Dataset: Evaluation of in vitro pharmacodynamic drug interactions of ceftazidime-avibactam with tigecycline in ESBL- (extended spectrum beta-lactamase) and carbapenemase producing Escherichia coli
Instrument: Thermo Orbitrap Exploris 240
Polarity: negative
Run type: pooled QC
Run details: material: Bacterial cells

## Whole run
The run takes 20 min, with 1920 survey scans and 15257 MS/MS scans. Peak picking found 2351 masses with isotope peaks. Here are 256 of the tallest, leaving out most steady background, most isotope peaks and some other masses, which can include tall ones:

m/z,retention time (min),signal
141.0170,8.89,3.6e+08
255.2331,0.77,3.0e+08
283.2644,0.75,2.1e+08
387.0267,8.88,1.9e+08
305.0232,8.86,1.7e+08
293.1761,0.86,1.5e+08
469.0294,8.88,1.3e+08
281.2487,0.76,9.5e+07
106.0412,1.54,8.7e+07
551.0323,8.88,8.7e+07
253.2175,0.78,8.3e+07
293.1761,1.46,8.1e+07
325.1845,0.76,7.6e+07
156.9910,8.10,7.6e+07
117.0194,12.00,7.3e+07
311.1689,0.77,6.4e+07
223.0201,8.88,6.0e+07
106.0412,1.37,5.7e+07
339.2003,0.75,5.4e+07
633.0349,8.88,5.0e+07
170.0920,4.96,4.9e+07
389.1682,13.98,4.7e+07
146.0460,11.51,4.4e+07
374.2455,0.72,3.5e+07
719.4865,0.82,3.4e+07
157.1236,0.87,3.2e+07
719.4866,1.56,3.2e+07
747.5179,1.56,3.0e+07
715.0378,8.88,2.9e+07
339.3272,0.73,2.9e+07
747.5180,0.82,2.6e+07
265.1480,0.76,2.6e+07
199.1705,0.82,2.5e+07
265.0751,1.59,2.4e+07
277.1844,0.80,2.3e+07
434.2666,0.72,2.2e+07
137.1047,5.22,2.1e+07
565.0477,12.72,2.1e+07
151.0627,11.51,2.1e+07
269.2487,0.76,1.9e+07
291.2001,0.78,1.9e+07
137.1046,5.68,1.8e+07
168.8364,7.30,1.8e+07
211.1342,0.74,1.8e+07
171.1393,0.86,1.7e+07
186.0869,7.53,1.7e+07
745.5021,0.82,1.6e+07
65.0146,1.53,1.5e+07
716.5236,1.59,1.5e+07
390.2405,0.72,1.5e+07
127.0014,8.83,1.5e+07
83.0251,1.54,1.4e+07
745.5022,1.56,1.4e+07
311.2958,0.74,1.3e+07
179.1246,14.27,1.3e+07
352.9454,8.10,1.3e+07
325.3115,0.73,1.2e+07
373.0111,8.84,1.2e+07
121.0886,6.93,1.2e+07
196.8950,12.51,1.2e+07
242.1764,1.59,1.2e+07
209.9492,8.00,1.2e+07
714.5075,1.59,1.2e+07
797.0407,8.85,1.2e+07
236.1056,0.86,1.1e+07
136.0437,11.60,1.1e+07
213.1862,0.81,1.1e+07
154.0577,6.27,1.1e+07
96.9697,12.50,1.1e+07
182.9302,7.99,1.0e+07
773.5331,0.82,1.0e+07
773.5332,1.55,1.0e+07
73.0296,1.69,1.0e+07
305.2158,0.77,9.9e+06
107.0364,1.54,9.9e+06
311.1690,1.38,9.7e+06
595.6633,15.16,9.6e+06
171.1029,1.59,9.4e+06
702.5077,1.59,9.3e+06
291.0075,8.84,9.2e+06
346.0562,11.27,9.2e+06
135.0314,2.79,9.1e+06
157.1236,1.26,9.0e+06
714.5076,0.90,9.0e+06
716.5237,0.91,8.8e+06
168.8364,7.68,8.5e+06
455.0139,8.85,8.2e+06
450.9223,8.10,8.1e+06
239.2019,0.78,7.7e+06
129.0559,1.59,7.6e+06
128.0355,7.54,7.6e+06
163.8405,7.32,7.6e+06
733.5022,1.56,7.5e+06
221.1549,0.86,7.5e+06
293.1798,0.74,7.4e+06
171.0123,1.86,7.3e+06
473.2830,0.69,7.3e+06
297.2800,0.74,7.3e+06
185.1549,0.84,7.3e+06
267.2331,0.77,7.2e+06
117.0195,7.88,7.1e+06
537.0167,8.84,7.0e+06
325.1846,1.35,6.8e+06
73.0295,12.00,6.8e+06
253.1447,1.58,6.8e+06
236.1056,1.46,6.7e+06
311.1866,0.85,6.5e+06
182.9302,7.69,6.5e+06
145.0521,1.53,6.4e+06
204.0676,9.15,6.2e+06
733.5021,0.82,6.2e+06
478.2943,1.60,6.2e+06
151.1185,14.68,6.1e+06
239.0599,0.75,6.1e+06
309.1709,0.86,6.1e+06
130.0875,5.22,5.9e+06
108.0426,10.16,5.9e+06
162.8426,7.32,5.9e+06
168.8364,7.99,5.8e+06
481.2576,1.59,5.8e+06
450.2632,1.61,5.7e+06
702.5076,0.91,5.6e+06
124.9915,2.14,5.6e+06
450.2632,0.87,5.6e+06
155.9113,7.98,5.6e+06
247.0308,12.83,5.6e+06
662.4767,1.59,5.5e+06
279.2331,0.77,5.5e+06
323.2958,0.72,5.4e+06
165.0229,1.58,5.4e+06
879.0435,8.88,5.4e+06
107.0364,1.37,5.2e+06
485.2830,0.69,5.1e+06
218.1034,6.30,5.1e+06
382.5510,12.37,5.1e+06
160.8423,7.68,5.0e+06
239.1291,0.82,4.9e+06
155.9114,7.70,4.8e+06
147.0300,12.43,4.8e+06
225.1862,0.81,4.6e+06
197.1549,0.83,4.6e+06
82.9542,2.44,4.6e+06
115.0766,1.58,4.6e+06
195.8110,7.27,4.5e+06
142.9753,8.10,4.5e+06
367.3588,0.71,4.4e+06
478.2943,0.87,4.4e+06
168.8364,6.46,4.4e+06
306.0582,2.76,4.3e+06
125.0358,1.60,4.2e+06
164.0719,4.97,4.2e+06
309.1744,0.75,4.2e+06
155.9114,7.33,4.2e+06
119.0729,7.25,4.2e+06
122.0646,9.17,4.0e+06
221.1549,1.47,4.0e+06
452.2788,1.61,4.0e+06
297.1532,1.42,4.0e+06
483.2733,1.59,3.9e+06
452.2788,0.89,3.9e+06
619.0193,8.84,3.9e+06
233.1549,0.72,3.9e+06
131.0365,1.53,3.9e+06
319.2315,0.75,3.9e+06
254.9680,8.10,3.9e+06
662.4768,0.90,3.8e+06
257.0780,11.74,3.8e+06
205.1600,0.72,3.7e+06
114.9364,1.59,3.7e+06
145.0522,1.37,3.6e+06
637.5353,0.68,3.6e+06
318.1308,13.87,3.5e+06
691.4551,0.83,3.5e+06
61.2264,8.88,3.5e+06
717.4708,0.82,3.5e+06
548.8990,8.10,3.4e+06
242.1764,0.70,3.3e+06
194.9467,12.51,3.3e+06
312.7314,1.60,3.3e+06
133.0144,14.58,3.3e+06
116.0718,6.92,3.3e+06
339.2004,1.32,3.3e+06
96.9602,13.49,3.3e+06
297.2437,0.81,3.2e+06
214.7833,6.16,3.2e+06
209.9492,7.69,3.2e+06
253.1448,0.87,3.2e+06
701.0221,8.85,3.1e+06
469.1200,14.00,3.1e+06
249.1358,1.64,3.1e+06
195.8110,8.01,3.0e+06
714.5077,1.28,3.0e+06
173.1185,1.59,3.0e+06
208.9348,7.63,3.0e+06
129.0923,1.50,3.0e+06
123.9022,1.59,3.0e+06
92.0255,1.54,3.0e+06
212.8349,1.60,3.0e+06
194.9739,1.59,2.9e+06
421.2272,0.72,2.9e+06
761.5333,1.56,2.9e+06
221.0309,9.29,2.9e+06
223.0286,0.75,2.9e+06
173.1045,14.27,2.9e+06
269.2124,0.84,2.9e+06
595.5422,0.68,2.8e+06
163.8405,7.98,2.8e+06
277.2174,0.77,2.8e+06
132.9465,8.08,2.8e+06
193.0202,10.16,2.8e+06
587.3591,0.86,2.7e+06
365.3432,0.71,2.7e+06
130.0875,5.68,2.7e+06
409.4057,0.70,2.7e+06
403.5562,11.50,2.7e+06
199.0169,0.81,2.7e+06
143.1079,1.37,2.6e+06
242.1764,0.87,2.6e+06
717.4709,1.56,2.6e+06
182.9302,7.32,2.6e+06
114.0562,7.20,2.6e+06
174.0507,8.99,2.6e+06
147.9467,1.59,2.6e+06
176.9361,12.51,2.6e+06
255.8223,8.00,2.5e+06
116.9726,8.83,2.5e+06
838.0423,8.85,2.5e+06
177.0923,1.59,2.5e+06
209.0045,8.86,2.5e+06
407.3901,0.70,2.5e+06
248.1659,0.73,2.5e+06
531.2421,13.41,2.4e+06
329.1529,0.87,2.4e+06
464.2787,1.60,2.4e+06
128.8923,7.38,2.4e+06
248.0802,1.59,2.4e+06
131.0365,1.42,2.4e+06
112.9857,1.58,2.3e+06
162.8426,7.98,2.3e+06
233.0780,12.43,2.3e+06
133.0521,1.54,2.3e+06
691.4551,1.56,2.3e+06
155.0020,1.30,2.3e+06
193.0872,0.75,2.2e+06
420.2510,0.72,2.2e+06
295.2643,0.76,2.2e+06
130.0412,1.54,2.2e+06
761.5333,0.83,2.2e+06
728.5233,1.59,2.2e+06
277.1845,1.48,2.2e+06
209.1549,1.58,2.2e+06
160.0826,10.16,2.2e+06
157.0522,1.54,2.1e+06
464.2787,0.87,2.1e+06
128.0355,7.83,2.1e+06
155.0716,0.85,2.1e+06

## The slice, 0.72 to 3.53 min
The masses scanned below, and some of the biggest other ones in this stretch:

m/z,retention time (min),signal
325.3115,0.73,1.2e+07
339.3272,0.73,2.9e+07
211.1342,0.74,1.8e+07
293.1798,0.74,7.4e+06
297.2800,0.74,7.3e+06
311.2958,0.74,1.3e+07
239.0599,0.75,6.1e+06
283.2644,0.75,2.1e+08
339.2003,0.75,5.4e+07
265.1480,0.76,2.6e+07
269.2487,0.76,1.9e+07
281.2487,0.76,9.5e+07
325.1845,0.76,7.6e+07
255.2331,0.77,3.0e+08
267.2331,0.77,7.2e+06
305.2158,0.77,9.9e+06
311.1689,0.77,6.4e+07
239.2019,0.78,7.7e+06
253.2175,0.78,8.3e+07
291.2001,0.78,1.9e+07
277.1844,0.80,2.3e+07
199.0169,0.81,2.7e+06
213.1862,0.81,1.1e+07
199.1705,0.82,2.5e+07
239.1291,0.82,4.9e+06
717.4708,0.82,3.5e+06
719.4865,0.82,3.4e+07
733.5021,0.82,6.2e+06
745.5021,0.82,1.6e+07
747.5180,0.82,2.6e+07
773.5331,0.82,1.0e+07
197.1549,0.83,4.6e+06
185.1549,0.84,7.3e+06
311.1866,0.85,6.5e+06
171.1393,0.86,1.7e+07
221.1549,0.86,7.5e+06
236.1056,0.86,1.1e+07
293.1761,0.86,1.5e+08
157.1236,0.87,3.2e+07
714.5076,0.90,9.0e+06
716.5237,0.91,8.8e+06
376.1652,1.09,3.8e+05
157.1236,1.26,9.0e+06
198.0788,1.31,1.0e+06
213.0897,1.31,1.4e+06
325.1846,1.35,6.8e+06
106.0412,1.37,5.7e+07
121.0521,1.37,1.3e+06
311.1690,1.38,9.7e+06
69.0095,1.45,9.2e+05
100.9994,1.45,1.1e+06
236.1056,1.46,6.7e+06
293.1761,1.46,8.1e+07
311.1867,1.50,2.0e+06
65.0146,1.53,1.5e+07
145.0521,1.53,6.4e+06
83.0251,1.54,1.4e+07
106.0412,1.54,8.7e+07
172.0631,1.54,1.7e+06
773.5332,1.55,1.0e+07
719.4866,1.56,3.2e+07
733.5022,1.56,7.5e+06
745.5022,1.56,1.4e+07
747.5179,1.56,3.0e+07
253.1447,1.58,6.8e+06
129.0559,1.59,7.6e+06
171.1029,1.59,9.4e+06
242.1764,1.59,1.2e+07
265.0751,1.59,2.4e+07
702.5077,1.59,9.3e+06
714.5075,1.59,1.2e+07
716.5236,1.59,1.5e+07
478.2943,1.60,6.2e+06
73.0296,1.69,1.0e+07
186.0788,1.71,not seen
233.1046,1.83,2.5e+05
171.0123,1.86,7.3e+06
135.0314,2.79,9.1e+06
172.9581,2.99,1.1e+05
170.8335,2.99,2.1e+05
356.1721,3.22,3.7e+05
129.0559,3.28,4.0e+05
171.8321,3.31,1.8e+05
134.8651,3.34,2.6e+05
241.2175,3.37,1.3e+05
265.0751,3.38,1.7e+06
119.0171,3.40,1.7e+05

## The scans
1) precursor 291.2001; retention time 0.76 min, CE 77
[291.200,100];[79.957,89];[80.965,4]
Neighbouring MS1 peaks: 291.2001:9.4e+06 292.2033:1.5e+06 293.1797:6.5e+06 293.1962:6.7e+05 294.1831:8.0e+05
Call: Likely formula C15H32O3S ([M-H]-, ion C15H31O3S-). (p = 0.97). Class: Organic sulfonic acids and derivatives.
Peak assignments: 291.200: precursor | 80.965: HO3S-

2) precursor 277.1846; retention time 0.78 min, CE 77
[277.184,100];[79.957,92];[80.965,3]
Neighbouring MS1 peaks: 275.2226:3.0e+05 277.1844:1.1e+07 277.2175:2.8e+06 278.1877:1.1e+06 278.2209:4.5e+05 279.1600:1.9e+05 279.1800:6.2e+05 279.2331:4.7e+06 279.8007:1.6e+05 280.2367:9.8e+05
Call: Likely formula C14H30O3S ([M-H]-, ion C14H29O3S-). (p = 0.98). Class: Organic sulfonic acids and derivatives.
Possible structures for C14H30O3S [M-H]- (probability): tetradecane-1-sulfonic acid, CCCCCCCCCCCCCCS(=O)(=O)O: 0.46 | tetradecane-6-sulfonic acid, CCCCCCCCC(CCCCC)S(=O)(=O)O: 0.03 | tetradecane-5-sulfonic acid, CCCCCCCCCC(CCCC)S(=O)(=O)O: 0.03 | none of these: 0.48

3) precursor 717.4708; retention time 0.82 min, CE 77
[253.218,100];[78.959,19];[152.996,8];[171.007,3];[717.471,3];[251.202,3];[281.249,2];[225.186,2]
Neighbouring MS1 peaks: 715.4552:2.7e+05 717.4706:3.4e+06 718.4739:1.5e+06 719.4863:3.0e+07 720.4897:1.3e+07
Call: Lipid: PG 16:1_16:1 (C38H71O10P, [M-H]-).
Peak assignments: 717.471: precursor | 253.218: C16H29O2- | 152.996: C3H6O5P- | 78.959: O3P-

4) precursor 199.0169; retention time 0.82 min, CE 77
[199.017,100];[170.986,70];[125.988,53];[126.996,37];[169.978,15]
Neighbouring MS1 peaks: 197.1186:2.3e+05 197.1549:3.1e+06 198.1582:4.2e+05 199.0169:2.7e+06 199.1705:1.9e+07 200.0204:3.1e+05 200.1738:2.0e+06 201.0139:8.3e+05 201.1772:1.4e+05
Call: Likely formula C9H9ClO3 ([M-H]-, ion C9H8ClO3-). (p = 0.98). Class: Benzene and substituted derivatives.
Peak assignments: 199.017: precursor | 170.986: C7H4ClO3- | 169.978: C7H3ClO3-• | 126.996: C6H4ClO- | 125.988: C6H3ClO-•

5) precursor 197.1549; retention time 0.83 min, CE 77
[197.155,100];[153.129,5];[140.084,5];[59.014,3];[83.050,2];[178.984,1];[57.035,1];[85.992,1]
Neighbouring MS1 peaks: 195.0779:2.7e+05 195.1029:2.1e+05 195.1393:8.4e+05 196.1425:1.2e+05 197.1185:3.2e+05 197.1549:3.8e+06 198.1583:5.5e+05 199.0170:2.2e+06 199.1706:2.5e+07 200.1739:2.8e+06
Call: Ion formula C12H21O2-; adduct and structure open. (p = 1.00).
Peak assignments: 197.155: precursor | 153.129: C10H17O- | 83.050: C5H7O- | 59.014: C2H3O2- | 57.035: C3H5O-

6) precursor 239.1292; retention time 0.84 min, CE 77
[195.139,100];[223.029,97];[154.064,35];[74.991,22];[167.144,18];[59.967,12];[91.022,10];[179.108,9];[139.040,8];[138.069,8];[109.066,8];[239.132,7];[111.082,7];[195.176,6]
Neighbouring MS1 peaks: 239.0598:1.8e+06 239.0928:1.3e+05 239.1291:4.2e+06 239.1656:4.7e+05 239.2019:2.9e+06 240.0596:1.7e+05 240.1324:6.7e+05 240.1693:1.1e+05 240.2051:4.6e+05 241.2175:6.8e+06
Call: Likely formula C13H20O4 ([M-H]-, ion C13H19O4-). (p = 0.99).
Peak assignments: 239.132: precursor | 195.139: C12H19O2- | 179.108: C11H15O2- | 167.144: C11H19O- | 154.064: C8H10O3-• | 139.040: C7H7O3- | 111.082: C7H11O- | 109.066: C7H9O-
Possible structures for C13H20O4 [M-H]- (probability): CC(C)CC(=O)C1=C(O)C(CC(C)C)OC1=O: 0.20 | none of these: 0.80

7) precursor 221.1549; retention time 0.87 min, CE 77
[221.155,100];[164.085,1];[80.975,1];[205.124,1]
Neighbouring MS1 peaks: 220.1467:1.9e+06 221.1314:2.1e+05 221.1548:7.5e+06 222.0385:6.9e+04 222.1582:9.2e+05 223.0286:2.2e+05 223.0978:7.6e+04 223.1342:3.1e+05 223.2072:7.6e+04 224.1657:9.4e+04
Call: Ion formula C14H21O2-; adduct and structure open. (p = 1.00). Class: Benzene and substituted derivatives. Possibly formed in the source.
Peak assignments: 221.155: precursor | 205.124: C13H17O2- | 164.085: C10H12O2-•

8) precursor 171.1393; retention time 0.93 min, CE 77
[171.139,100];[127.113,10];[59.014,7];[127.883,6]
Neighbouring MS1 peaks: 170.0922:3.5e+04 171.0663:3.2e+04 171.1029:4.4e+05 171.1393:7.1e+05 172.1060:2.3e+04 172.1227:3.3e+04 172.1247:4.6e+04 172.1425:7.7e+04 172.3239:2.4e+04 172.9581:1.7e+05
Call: Likely formula C10H20O2 ([M-H]-, ion C10H19O2-). (p = 0.90).
Peak assignments: 171.139: precursor | 127.113: C8H15O- | 59.014: C2H3O2-
Possible structures for C10H20O2 [M-H]- (probability): CCCCCC(CC)OC(C)=O: 0.11 | none of these: 0.89

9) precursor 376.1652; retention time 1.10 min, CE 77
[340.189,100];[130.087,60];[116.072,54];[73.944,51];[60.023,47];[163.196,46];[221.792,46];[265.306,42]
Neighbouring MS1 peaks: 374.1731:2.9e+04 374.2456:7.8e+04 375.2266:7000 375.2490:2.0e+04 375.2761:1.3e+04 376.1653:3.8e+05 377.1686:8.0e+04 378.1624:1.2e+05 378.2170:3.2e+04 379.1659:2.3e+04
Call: Likely formula C16H27N3O5 ([M+Cl]-, ion C16H27ClN3O5-). Another ion of the same compound would help confirm this. (p = 0.90).
Peak assignments: 340.189: C16H26N3O5- | 130.087: C6H12NO2- | 116.072: C5H10NO2-

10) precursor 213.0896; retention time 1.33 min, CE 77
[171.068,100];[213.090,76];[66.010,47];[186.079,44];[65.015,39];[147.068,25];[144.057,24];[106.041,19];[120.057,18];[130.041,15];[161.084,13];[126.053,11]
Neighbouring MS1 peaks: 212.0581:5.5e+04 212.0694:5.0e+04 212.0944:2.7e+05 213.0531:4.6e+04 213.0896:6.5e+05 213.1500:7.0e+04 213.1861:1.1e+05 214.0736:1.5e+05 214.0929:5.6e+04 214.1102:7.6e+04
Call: Likely formula C10H10N6 ([M-H]-, ion C10H9N6-). (p = 0.93).
Peak assignments: 213.090: precursor | 186.079: C9H8N5- | 171.068: C9H7N4- | 147.068: C7H7N4- | 144.057: C8H6N3- | 130.041: C7H4N3- | 120.057: C6H6N3- | 106.041: C5H4N3- | 65.015: C3HN2-

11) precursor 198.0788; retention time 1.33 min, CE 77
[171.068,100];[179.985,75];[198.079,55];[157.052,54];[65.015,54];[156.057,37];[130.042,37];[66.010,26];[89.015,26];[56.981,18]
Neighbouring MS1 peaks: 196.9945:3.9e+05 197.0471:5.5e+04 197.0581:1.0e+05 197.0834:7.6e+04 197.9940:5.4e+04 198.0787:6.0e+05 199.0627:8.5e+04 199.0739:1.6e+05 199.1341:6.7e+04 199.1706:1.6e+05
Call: Likely formula C10H9N5 ([M-H]-, ion C10H8N5-). (p = 0.96).
Peak assignments: 198.079: precursor | 171.068: C9H7N4- | 157.052: C8H5N4- | 156.057: C9H6N3- | 130.042: C7H4N3- | 65.015: C3HN2-

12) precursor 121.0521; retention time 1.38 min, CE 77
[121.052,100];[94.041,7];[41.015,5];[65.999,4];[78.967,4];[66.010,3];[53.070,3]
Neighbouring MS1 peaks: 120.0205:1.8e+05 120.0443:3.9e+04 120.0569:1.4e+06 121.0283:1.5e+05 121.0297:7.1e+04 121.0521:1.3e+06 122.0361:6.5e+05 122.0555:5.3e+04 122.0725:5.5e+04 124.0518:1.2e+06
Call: Ion formula C5H5N4-; adduct and structure open. (p = 0.96).
Peak assignments: 121.052: precursor | 94.041: C4H4N3-

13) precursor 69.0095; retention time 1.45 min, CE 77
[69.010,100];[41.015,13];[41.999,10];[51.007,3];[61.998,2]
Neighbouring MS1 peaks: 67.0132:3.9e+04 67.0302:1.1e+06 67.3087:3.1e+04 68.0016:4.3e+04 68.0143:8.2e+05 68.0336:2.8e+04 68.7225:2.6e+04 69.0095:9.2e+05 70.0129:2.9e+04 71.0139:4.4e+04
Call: Likely formula C2H2N2O ([M-H]-, ion C2HN2O-). (p = 0.98).
Peak assignments: 69.010: precursor | 41.999: CNO-

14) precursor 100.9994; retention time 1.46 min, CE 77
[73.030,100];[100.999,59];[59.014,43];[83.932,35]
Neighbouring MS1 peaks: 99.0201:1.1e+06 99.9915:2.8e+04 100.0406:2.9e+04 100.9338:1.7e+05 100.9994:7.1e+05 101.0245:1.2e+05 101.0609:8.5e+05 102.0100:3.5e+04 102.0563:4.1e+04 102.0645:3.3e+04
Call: Ion formula C2HN2O3-; adduct and structure open. A better scan would help confirm this. The spectrum may be mixed.

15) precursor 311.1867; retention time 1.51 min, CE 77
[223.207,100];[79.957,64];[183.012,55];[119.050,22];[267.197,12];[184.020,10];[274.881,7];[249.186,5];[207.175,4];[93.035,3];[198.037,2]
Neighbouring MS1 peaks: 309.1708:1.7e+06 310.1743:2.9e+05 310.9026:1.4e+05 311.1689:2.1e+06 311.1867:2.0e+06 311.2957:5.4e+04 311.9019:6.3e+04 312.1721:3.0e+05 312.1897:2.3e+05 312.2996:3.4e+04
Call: Likely formula C17H28O5 ([M-H]-, ion C17H27O5-). (p = 0.87) The spectrum may be mixed.
Peak assignments: 267.197: C16H27O3- | 249.186: C16H25O2- | 223.207: C15H27O- | 119.050: C8H7O-
Possible structures for C17H28O5 [M-H]- (probability): 11-(2-hydroxy-3,4-dimethyl-5-oxofuran-2-yl)undecanoic acid, CC1=C(C)C(O)(CCCCCCCCCCC(=O)O)OC1=O: 0.19 | COC(C)(C)CCCC(C)CC=C(C(=O)O)C(C)=CC(=O)O: 0.15 | 5-oxo-2-(1-oxododecan-2-yl)oxolane-2-carboxylic acid, CCCCCCCCCCC(C=O)C1(C(=O)O)CCC(=O)O1: 0.03 | none of these: 0.63

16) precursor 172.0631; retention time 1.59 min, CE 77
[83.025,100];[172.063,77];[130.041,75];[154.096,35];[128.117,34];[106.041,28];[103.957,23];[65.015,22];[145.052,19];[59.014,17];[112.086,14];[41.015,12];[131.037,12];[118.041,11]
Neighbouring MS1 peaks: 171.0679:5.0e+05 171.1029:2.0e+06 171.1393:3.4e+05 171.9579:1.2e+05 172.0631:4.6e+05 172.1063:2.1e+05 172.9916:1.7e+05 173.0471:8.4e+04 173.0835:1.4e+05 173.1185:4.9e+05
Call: Ion formula C8H6N5-; adduct and structure open. A better scan would help confirm this.

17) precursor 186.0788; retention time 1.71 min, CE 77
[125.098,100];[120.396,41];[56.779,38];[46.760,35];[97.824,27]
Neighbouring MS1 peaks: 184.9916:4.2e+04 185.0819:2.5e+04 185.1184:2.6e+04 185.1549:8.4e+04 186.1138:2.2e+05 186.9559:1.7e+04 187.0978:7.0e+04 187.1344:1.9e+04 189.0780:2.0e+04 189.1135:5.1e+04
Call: Ion formula C9H8N5-; adduct and structure open. A better scan would help confirm this. Some main peaks are unassigned, so the spectrum may be mixed.

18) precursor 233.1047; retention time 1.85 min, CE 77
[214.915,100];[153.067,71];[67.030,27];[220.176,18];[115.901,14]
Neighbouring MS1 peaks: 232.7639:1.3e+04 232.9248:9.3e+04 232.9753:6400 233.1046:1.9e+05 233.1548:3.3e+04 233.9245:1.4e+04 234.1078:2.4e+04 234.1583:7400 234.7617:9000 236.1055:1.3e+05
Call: Ion formula C11H13N4O2-; adduct and structure open.

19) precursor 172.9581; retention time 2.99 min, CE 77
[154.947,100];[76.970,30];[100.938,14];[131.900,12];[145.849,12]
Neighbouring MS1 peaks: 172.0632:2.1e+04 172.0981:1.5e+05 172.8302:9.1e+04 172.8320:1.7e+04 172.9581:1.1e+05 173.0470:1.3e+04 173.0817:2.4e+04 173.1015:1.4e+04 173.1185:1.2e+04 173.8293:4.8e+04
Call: Reads as inorganic or metal-containing ion. (p = 0.65) The spectrum may be mixed.

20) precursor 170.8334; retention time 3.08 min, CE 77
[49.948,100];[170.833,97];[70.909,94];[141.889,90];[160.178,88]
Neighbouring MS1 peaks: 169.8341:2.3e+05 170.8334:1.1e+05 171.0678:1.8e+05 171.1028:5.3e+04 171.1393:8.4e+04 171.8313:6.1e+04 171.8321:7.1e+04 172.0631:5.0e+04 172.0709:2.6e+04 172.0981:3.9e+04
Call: Reads as inorganic or metal-containing ion. (p = 0.65) The spectrum may be mixed.

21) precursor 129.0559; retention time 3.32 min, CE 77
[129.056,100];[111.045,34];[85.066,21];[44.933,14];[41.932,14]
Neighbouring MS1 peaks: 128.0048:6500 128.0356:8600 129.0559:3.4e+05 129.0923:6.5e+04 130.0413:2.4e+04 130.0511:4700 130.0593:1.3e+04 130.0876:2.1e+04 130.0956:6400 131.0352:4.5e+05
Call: Likely formula C6H10O3 ([M-H]-, ion C6H9O3-). (p = 0.74).
Peak assignments: 129.056: precursor | 111.045: C6H7O2- | 85.066: C5H9O-
Possible structures for C6H10O3 [M-H]- (probability): 6-Oxohexanoic acid, O=CCCCCC(=O)O: 0.37 | 2-methyl-3-oxopentanoic acid, CCC(=O)C(C)C(=O)O: 0.14 | 2-(hydroxymethyl)pentanedial, O=CCCC(C=O)CO: 0.09 | none of these: 0.40

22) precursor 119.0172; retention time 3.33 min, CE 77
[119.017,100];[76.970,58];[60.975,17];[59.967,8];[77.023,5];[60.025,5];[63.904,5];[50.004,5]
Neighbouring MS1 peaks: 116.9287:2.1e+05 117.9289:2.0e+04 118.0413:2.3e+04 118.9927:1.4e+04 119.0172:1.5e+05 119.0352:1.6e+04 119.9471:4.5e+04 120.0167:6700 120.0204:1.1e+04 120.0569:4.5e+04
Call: Ion formula probably C4H7O2S-. (p = 0.51). Class: Sulfonyls.
Peak assignments: 119.017: precursor | 76.970: CHO2S- | 60.975: CHOS-

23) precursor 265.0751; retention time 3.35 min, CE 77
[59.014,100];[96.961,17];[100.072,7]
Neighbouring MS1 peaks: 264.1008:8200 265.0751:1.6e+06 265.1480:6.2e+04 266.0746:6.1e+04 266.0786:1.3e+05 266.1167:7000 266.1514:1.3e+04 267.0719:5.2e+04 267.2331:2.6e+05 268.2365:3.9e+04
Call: Ion formula probably C10H17O6S-. (p = 0.85).
Peak assignments: 96.961: HO4S- | 59.014: C2H3O2-

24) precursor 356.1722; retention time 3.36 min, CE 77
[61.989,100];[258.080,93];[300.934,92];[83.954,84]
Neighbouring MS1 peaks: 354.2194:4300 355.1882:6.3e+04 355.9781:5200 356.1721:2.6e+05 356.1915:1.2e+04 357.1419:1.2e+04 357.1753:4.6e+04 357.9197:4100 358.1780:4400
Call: Ion formula probably C17H26NO7-. A better scan would help confirm this. Some main peaks are unassigned, so the spectrum may be mixed.

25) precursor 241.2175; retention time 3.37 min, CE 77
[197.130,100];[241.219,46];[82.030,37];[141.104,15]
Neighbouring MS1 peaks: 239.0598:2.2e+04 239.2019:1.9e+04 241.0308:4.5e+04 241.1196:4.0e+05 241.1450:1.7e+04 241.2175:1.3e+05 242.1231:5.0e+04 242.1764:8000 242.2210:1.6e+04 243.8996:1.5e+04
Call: Ion formula probably C15H29O2-. Some main peaks are unassigned, so the spectrum may be mixed. The spectrum may be mixed.

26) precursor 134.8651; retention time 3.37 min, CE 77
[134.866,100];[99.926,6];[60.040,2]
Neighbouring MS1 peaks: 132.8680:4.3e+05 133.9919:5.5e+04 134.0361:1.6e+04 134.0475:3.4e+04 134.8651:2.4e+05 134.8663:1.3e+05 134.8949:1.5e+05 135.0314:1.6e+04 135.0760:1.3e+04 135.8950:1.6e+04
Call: Reads as inorganic or metal-containing ion. A better scan would help confirm this. (p = 0.78) The spectrum may be mixed.

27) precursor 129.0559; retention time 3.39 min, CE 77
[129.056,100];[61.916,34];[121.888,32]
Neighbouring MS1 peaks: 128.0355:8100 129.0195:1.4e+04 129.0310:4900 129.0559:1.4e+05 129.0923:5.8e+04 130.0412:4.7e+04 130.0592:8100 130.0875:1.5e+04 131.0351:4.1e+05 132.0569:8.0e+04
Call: Ion formula C6H9O3-; adduct and structure open. A better scan would help confirm this.

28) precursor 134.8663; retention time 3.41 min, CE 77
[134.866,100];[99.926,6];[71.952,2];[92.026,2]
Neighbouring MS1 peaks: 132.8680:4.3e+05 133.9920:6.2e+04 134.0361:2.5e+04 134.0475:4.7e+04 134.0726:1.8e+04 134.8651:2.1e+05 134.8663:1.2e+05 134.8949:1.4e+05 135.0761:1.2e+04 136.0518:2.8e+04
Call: Reads as inorganic or metal-containing ion. A better scan would help confirm this. (p = 0.78) The spectrum may be mixed.

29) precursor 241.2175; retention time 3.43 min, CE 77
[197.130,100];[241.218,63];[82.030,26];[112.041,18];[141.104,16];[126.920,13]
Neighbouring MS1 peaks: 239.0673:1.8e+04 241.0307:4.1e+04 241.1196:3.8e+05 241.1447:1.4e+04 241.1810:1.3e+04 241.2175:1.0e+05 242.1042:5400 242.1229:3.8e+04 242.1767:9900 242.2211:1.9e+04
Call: Ion formula probably C15H29O2-. Some main peaks are unassigned, so the spectrum may be mixed. The spectrum may be mixed.

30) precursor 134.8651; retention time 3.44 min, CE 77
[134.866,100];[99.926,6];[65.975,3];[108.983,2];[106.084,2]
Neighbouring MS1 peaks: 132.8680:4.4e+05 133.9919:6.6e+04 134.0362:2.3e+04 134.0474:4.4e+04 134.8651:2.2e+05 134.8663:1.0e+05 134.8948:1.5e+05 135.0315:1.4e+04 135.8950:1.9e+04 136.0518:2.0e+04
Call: Reads as inorganic or metal-containing ion. (p = 0.65) The spectrum may be mixed.

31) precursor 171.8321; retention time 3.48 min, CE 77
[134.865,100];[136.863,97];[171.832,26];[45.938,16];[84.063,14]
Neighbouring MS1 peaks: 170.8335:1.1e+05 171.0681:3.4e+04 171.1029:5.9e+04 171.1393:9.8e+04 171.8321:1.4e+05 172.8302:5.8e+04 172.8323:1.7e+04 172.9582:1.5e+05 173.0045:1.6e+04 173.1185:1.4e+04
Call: Reads as inorganic or metal-containing ion. A better scan would help confirm this. (p = 0.78)

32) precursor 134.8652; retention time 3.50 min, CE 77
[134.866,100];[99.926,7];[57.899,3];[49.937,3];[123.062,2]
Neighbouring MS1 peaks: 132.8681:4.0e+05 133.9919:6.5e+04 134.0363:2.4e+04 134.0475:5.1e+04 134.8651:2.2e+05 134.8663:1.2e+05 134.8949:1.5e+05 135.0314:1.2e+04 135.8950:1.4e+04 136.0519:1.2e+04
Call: Reads as inorganic or metal-containing ion. (p = 0.65) The spectrum may be mixed.

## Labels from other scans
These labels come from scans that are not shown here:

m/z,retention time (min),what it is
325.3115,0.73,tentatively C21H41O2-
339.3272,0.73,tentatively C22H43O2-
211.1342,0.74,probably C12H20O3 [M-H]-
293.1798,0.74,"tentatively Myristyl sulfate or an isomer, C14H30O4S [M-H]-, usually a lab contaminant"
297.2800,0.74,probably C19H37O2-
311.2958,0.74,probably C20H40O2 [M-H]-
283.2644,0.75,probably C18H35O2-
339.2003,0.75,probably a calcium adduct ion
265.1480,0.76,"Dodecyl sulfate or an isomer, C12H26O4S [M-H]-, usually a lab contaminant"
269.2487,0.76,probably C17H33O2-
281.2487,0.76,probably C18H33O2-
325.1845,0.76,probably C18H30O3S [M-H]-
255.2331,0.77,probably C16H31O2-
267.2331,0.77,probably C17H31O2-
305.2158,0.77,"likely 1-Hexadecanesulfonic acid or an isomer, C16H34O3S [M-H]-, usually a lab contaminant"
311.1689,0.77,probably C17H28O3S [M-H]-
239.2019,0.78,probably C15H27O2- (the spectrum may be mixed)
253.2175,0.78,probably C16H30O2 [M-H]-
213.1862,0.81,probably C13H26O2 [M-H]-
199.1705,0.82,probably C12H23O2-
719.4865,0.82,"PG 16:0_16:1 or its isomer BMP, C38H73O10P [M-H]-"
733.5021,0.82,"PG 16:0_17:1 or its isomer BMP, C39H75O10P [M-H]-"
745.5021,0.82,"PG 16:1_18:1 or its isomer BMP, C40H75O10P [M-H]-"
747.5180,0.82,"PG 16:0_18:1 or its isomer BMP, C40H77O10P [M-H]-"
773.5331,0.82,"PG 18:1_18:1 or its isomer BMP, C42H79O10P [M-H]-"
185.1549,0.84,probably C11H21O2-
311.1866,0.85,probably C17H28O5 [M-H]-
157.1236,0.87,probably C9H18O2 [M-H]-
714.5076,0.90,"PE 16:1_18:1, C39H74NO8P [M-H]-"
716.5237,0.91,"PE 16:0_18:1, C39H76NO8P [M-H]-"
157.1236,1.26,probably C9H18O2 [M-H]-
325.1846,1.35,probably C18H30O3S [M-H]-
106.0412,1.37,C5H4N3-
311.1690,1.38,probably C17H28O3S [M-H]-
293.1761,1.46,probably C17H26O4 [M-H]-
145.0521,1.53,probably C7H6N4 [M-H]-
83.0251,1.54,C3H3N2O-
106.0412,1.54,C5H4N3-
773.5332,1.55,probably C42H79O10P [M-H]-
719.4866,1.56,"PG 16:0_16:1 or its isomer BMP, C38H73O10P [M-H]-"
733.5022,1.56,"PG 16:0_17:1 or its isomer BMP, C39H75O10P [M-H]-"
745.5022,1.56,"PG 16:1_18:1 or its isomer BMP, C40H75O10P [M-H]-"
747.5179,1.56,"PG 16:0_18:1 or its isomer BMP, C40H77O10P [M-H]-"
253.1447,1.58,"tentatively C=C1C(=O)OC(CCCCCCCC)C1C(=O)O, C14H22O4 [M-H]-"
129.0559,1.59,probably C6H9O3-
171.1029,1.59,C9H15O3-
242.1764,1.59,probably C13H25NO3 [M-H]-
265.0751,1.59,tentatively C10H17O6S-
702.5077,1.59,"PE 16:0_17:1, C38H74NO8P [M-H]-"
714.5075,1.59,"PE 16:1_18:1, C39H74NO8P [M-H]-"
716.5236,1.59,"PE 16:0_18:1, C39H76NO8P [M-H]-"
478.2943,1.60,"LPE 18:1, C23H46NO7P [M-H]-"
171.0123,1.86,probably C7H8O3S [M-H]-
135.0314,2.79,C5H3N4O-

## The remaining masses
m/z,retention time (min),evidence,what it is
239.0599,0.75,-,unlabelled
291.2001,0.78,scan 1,probably C15H32O3S [M-H]-
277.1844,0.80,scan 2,probably C14H30O3S [M-H]-
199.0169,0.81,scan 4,probably C9H9ClO3 [M-H]-
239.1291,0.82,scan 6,probably C13H20O4 [M-H]-
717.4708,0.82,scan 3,"PG 16:1_16:1 or its isomer BMP, C38H71O10P [M-H]-"
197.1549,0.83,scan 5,C12H21O2-
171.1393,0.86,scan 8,probably C10H20O2 [M-H]-
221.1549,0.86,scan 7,C14H21O2-
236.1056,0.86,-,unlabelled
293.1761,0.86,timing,probably [M-H-H2O]- of the molecule that gives 311.1866 (C17H28O5)
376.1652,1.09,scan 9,probably C16H27N3O5 [M+Cl]-
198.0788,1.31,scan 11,probably C10H9N5 [M-H]-
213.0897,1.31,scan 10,probably C10H10N6 [M-H]-
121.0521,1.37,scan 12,C5H5N4-
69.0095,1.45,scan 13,probably C2H2N2O [M-H]-
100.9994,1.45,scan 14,probably C2HN2O3- (the spectrum may be mixed)
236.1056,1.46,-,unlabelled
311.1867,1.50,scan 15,probably C17H28O5 [M-H]- (the spectrum may be mixed)
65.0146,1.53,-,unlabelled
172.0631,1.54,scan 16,probably C8H6N5-
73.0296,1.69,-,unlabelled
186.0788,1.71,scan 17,"probably C9H8N5- (the spectrum may be mixed) (not in the survey scan, so doubtful)"
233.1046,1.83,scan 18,probably C11H13N4O2-
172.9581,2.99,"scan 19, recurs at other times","probably an inorganic or metal-containing ion (perhaps background, or a peak's tail)"
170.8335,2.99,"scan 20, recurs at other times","probably an inorganic or metal-containing ion (perhaps background, or a peak's tail)"
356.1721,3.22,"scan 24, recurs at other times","tentatively C17H26NO7- (the spectrum may be mixed) (perhaps background, or a peak's tail)"
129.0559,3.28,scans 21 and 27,probably C6H10O3 [M-H]-
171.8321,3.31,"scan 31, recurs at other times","probably an inorganic or metal-containing ion (perhaps background, or a peak's tail)"
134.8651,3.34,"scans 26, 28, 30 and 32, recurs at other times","probably an inorganic or metal-containing ion (perhaps background, or a peak's tail)"
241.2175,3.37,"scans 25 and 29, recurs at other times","tentatively C15H29O2- (the spectrum may be mixed) (perhaps background, or a peak's tail)"
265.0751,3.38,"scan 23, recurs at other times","tentatively C10H17O6S- (perhaps background, or a peak's tail)"
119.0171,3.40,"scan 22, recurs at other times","tentatively C4H7O2S- (perhaps background, or a peak's tail)"

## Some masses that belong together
- At 0.85 min, 2 masses probably come from one molecule, C17H28O5: 311.1866 [M-H]- and 293.1761 [M-H-H2O]-.